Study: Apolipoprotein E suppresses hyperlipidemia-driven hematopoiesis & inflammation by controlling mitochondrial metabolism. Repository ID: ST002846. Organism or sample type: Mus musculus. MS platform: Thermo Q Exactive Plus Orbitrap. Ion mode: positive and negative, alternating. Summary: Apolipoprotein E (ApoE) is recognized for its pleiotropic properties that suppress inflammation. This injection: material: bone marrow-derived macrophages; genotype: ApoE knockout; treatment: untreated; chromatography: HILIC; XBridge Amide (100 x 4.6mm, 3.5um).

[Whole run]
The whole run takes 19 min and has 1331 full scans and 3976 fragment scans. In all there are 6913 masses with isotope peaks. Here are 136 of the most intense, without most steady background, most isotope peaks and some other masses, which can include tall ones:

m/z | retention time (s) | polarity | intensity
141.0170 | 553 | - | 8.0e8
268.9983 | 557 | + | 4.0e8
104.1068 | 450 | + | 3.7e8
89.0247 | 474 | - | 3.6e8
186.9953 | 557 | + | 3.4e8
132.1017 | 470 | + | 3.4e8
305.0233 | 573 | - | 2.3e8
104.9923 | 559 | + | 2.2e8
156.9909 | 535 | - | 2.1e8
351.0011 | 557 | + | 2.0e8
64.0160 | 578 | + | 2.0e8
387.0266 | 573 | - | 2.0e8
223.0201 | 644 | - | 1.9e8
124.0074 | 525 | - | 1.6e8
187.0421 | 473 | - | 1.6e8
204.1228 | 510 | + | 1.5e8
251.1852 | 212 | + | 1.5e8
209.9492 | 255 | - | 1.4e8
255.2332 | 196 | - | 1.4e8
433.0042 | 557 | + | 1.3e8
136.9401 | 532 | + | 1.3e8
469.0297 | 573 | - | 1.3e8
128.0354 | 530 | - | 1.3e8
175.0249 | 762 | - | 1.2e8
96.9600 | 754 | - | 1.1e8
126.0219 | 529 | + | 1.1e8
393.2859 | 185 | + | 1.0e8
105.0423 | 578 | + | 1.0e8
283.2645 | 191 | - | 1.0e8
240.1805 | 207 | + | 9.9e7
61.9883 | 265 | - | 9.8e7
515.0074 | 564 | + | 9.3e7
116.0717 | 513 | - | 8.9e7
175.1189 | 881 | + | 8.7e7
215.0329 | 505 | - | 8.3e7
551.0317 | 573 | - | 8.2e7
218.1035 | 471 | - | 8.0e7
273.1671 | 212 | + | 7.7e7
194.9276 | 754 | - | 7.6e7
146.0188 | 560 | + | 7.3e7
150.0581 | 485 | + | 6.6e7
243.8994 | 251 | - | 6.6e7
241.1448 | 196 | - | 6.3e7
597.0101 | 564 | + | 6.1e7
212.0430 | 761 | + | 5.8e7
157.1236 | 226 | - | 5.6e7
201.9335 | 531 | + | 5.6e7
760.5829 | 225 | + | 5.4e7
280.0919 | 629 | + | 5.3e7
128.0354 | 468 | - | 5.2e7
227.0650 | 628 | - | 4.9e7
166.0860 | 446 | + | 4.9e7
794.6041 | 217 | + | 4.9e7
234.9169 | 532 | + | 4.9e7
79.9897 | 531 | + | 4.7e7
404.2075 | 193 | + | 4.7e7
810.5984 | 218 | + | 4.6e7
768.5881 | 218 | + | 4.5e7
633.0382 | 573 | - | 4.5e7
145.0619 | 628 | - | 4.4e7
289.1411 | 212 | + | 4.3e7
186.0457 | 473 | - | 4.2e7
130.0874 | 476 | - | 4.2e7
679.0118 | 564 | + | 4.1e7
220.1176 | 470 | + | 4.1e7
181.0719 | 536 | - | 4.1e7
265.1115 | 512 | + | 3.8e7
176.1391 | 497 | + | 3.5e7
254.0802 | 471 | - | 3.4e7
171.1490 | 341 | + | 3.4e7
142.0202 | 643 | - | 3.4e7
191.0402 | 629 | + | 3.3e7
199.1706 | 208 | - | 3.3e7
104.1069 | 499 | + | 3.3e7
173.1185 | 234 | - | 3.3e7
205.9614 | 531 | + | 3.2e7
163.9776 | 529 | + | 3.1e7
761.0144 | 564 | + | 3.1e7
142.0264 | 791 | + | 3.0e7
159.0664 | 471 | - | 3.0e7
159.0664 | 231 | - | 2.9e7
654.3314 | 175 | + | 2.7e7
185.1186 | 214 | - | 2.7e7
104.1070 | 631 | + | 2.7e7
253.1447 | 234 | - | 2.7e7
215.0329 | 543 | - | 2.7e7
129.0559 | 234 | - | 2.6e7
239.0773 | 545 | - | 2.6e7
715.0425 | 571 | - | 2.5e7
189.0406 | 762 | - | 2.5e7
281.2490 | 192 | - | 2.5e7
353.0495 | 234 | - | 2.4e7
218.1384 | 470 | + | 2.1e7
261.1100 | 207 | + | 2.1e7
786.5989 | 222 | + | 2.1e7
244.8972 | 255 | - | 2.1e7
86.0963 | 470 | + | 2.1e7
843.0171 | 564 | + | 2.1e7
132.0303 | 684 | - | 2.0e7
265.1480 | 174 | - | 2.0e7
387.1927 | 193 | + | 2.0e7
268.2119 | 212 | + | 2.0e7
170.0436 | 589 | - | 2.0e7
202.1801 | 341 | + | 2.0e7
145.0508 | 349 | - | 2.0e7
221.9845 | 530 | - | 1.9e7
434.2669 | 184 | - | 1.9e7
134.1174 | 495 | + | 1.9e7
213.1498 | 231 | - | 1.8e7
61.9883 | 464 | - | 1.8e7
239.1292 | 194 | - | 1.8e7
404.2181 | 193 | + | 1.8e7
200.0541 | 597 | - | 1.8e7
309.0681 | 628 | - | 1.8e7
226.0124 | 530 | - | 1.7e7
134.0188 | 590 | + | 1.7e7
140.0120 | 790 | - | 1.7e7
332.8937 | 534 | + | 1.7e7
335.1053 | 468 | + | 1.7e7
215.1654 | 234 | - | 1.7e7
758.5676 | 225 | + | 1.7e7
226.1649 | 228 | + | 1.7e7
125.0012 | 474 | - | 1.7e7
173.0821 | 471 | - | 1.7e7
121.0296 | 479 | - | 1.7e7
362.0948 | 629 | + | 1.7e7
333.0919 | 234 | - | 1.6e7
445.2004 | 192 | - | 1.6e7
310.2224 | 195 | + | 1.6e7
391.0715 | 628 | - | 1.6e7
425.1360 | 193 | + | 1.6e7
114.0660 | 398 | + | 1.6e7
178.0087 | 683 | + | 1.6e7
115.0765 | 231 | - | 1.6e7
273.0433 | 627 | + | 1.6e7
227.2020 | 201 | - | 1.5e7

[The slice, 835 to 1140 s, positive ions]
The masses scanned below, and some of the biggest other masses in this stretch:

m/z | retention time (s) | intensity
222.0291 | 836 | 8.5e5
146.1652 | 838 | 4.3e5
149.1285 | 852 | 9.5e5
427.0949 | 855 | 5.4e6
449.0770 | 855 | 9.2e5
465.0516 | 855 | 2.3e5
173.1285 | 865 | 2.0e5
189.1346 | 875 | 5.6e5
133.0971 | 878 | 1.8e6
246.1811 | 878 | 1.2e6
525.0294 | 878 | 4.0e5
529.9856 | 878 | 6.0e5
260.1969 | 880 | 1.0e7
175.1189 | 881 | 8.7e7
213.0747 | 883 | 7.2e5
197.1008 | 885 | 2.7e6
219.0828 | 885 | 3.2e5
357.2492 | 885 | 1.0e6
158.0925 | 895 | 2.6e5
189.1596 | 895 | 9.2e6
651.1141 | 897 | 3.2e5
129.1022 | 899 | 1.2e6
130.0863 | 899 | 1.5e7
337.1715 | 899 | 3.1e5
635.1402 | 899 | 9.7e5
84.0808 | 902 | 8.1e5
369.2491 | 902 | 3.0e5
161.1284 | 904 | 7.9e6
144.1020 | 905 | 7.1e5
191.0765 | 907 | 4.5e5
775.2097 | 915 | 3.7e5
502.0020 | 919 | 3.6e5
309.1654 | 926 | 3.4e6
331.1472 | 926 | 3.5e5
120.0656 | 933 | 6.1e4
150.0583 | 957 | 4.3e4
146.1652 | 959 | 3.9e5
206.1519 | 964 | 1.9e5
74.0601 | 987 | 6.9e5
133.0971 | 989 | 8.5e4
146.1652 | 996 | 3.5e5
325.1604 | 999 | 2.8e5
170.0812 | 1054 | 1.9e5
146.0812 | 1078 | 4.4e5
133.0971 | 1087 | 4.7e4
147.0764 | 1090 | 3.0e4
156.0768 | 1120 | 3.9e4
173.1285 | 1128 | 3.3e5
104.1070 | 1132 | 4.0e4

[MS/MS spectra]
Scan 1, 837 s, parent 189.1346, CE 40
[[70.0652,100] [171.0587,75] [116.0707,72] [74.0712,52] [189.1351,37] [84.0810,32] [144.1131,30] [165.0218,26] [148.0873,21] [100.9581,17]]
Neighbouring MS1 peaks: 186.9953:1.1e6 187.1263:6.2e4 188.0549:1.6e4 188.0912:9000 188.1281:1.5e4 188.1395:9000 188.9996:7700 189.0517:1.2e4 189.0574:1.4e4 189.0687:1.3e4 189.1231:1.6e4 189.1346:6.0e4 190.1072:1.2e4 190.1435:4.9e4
Ion C7H17N4O2+, likely [M+H]+ of C7H16N4O2; structure open. Likely class: Carboxylic acids and derivatives.
Possible structures for C7H16N4O2 [M+H]+ (probability): 37% Targinine, CNC(=N)NCCCC(N)C(=O)O | 6% N(5)-methyl-arginine, CN(CCCC(N)C(=O)O)C(=N)N | 57% none of these
Fragment ions: 70.0652 C4H8N+ | 84.0810 C5H10N+ | 116.0707 C5H10NO2+ loss of C2H7N3 | 144.1131 C6H14N3O+ loss of CH3NO | 189.1351 C7H17N4O2+ (precursor)

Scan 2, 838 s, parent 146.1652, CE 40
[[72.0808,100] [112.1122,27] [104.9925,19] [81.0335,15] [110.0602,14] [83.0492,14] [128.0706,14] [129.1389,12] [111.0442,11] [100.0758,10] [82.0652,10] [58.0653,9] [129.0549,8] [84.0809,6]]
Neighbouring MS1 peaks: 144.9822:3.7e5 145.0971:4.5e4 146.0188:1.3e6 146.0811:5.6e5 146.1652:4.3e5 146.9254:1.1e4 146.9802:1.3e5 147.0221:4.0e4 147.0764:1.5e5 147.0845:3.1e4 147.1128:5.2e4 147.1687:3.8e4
Likely spermidine, NCCCCNCCCN or a close isomer (C7H19N3, [M+H]+). The spectrum may be mixed.

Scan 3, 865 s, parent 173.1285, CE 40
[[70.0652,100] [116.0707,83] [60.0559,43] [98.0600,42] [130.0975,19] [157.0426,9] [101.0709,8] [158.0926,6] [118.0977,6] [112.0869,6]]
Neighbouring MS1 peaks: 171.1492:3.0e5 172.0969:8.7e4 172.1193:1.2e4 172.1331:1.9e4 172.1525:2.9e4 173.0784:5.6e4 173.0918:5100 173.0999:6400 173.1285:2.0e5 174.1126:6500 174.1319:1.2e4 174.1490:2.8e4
The ion is C8H17N2O2+.
Fragment ions: 70.0652 C4H8N+ | 98.0600 C5H8NO+ loss of C3H9NO | 101.0709 C4H9N2O+ loss of C4H8O | 116.0707 C5H10NO2+ loss of C3H7N

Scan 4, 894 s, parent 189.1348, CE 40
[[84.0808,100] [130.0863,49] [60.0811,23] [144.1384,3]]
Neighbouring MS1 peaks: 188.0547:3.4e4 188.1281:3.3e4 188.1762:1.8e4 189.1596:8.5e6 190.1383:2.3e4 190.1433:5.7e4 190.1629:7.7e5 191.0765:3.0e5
The ion is C7H17N4O2+. Likely class: Carboxylic acids and derivatives.
Fragment ions: 60.0811 C3H10N+ | 84.0808 C5H10N+ | 130.0863 C6H12NO2+ loss of CH5N3

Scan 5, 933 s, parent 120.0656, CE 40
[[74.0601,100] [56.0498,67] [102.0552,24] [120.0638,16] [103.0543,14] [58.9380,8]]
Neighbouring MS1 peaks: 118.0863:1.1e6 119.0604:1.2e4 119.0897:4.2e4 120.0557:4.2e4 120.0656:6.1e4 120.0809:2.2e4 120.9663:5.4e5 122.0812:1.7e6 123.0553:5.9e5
Mass differences fit CH2O2 to 74.0601, CH2O2 + H2O to 56.0498. Tentative formulas, best first: C4H10NO3+ 0.94. The first would be C4H9NO3 as [M+H]+. If C4H10NO3+: peaks explained: 102.0552 C4H8NO2+, 74.0601 C3H8NO+, 56.0498 C3H6N+. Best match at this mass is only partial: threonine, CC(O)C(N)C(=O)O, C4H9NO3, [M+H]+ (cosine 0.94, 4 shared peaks). The spectrum may be mixed.

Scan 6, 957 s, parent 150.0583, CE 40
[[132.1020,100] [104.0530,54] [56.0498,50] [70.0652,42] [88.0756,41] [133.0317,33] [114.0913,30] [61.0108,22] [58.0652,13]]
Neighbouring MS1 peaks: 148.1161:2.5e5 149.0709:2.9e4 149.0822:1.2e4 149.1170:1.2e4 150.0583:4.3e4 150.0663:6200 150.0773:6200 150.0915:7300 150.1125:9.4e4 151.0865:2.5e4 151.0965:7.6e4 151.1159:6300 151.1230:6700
The ion is C5H12NO2S+. Likely class: Carboxylic acids and derivatives. The spectrum may be mixed.
Fragment ions: 56.0498 C3H6N+ loss of C2H6O2S | 58.0652 C3H8N+ loss of C2H4O2S | 61.0108 C2H5S+ loss of C3H7NO2 | 70.0652 C4H8N+ loss of CH4O2S | 88.0756 C4H10NO+ loss of CH2OS | 104.0530 C4H10NS+ loss of CH2O2 | 133.0317 C5H9O2S+ loss of NH3

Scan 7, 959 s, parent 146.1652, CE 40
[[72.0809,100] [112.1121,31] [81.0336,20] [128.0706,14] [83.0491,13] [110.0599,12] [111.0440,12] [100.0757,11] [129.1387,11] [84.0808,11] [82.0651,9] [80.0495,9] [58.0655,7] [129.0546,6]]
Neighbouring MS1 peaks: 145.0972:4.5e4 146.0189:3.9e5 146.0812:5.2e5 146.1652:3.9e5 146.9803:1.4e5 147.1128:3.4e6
[M+H]+ of C7H19N3; best candidate, uncertain: spermidine, NCCCCNCCCN. The spectrum may be mixed.

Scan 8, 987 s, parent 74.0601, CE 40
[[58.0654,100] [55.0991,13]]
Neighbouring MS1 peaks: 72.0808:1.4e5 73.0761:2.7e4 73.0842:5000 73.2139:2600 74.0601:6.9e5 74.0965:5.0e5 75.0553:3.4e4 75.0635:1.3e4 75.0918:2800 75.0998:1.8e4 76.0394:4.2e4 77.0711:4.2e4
The ion is C3H8NO+. This scan alone may not settle the call.

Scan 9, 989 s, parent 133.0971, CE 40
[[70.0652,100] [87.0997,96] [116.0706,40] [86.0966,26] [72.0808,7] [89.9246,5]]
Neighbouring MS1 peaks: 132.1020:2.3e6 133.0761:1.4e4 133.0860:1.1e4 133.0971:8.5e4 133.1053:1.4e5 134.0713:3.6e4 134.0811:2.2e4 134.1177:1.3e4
The ion is C5H13N2O2+. Likely class: Carboxylic acids and derivatives.
Fragment ions: 70.0652 C4H8N+ loss of CH5NO2 | 72.0808 C4H10N+ loss of CH3NO2 | 116.0706 C5H10NO2+ loss of NH3

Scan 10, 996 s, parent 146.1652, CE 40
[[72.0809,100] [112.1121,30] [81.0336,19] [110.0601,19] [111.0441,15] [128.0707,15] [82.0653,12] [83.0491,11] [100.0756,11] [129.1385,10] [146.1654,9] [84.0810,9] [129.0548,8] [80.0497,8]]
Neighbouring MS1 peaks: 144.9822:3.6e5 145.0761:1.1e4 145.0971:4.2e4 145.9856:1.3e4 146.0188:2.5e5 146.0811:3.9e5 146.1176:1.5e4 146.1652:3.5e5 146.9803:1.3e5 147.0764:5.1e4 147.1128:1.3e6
[M+H]+ of C7H19N3; best candidate, uncertain: spermidine, NCCCCNCCCN. Some main peaks are unassigned, so the spectrum may be mixed. The spectrum may be mixed.

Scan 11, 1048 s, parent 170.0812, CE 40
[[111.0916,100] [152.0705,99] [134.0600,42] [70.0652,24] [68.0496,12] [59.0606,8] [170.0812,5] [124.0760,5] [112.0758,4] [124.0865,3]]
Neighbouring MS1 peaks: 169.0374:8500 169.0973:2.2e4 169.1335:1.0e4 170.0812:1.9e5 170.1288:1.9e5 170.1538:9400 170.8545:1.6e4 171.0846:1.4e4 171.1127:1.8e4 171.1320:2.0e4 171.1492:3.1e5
The ion is C8H12NO3+. Likely class: Pyridines and derivatives. The spectrum may be mixed.
Fragment ions: 68.0496 C4H6N+ | 70.0652 C4H8N+ | 124.0760 C7H10NO+ loss of CH2O2 | 134.0600 C8H8NO+ loss of 2 H2O | 152.0705 C8H10NO2+ loss of H2O | 170.0812 C8H12NO3+ (precursor)

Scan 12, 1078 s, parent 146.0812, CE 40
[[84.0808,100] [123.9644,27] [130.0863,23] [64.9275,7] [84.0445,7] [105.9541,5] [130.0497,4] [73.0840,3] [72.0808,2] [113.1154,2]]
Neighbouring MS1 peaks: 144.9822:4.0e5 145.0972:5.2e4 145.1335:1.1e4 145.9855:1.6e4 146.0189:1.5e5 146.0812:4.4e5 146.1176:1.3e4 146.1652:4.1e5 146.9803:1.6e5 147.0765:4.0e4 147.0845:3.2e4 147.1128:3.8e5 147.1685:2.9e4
Ion C6H12NO3+, likely [M+H]+ of C6H11NO3; structure open. The spectrum may be mixed.
Fragment ions: 84.0445 C4H6NO+ loss of C2H6O2 | 84.0808 C5H10N+ loss of CH2O3

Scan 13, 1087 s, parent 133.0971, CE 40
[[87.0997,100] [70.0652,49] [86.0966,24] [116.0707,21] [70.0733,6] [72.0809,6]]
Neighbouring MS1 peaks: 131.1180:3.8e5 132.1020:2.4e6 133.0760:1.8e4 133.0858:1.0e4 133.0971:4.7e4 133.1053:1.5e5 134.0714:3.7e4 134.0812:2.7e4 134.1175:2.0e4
The ion is C5H13N2O2+. The spectrum may be mixed.

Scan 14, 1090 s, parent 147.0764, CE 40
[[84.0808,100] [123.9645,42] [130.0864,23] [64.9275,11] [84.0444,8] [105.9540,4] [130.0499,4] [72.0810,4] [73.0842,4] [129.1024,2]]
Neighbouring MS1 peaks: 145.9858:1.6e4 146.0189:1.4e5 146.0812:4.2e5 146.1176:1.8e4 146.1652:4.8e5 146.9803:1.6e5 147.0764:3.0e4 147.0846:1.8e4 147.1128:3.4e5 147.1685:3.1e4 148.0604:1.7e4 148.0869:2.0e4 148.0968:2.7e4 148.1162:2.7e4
The ion is C5H11N2O3+. The spectrum may be mixed.

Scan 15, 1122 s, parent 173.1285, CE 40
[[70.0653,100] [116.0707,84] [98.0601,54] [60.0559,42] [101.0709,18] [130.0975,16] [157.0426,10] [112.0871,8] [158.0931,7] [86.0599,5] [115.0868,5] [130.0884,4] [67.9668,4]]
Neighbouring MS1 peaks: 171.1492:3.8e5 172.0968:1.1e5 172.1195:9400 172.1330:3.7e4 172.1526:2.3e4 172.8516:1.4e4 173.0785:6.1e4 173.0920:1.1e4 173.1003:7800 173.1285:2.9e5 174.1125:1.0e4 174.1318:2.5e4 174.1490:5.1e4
The ion is C8H17N2O2+.
Fragment ions: 70.0653 C4H8N+ | 86.0599 C4H8NO+ loss of C4H9NO | 98.0601 C5H8NO+ loss of C3H9NO | 101.0709 C4H9N2O+ loss of C4H8O | 115.0868 C5H11N2O+ loss of C3H6O | 116.0707 C5H10NO2+ loss of C3H7N

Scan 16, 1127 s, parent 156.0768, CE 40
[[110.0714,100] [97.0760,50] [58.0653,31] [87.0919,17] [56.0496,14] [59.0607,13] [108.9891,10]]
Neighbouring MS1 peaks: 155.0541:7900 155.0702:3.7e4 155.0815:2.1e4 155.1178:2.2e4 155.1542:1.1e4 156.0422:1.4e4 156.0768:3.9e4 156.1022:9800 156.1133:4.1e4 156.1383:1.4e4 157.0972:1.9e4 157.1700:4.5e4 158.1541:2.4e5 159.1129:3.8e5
[M+H]+ of C6H9N3O2; best candidate, uncertain: histidine, NC(Cc1c[nH]cn1)C(=O)O. Likely class: Carboxylic acids and derivatives. The spectrum may be mixed.
Possible structures for C6H9N3O2 [M+H]+ (probability): 66% histidine, NC(Cc1c[nH]cn1)C(=O)O | 34% none of these
Fragment ions: 56.0496 C3H6N+ | 58.0653 C3H8N+ loss of C3H2N2O2 | 59.0607 C2H7N2+ loss of C4H3NO2 | 97.0760 C5H9N2+ loss of CHNO2 | 110.0714 C5H8N3+ loss of CH2O2

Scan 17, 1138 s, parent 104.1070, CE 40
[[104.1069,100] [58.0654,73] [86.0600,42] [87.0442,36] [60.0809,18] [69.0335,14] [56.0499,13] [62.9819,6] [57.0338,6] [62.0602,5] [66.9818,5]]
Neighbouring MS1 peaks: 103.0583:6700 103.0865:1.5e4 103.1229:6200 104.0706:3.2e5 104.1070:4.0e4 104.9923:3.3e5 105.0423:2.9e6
Likely Choline, C[N+](C)(C)CCO or a close isomer (C5H14NO, [M]+). Likely class: Organonitrogen compounds. The spectrum may be mixed.
Possible structures for C5H14NO [M]+ (probability): 47% Choline, C[N+](C)(C)CCO | 53% none of these
Fragment ions: 56.0499 C3H6N+ | 57.0338 C3H5O+ | 58.0654 C3H8N+ loss of C2H6O | 60.0809 C3H10N+ loss of C2H4O | 62.0602 C2H8NO+ loss of C3H6 | 104.1069 C5H14NO+ (precursor)

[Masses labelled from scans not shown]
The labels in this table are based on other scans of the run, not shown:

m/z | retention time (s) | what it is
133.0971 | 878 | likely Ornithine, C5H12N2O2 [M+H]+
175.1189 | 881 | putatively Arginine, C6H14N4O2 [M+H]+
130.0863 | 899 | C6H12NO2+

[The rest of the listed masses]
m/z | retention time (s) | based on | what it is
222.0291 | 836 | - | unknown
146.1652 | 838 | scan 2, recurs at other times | likely spermidine or an isomer, C7H19N3 [M+H]+ (the spectrum may be mixed) (perhaps background, or a peak's tail)
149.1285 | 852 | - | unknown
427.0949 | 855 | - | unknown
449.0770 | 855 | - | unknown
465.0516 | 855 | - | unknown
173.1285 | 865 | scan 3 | C8H17N2O2+
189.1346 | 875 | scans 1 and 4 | probably C7H16N4O2 [M+H]+
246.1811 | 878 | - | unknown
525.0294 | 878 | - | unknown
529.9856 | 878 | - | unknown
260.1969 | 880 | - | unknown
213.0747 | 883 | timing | probably [M+K]+ of the molecule that gives 175.1189 (putatively Arginine)
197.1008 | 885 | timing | probably [M+Na]+ of the molecule that gives 175.1189 (putatively Arginine)
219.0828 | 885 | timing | probably [M+2Na-H]+ of the molecule that gives 175.1189 (putatively Arginine)
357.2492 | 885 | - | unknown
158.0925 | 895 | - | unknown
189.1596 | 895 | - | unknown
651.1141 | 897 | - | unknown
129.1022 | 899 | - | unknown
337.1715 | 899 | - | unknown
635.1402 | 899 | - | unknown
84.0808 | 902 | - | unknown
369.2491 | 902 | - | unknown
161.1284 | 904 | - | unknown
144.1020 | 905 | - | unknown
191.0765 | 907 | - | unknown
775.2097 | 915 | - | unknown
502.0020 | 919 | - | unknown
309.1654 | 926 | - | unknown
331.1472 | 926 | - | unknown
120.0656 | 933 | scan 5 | unknown
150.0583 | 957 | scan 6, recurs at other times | C5H12NO2S+ (the spectrum may be mixed) (perhaps background, or a peak's tail)
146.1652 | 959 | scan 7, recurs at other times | tentatively spermidine, C7H19N3 [M+H]+ (the spectrum may be mixed) (perhaps background, or a peak's tail)
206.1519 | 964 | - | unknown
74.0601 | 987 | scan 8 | probably C3H8NO+
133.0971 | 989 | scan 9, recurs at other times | C5H13N2O2+ (perhaps background, or a peak's tail)
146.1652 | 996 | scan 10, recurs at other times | tentatively spermidine, C7H19N3 [M+H]+ (the spectrum may be mixed) (perhaps background, or a peak's tail)
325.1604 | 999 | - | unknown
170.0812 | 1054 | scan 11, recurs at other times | C8H12NO3+ (the spectrum may be mixed) (perhaps background, or a peak's tail)
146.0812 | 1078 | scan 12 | probably C6H11NO3 [M+H]+ (the spectrum may be mixed)
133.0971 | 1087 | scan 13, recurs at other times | probably C5H13N2O2+ (the spectrum may be mixed) (perhaps background, or a peak's tail)
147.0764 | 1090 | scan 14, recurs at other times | probably C5H11N2O3+ (the spectrum may be mixed) (perhaps background, or a peak's tail)
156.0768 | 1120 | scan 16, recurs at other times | tentatively histidine, C6H9N3O2 [M+H]+ (the spectrum may be mixed) (perhaps background, or a peak's tail)
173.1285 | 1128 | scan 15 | C8H17N2O2+
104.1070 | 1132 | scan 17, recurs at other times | likely Choline or an isomer, C5H14NO [M]+ (the spectrum may be mixed) (perhaps background, or a peak's tail)

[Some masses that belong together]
- At 881 s, 4 masses probably come from one molecule, putatively Arginine (C6H14N4O2): 175.1189 [M+H]+, 197.1008 [M+Na]+, 213.0747 [M+K]+ and 219.0828 [M+2Na-H]+.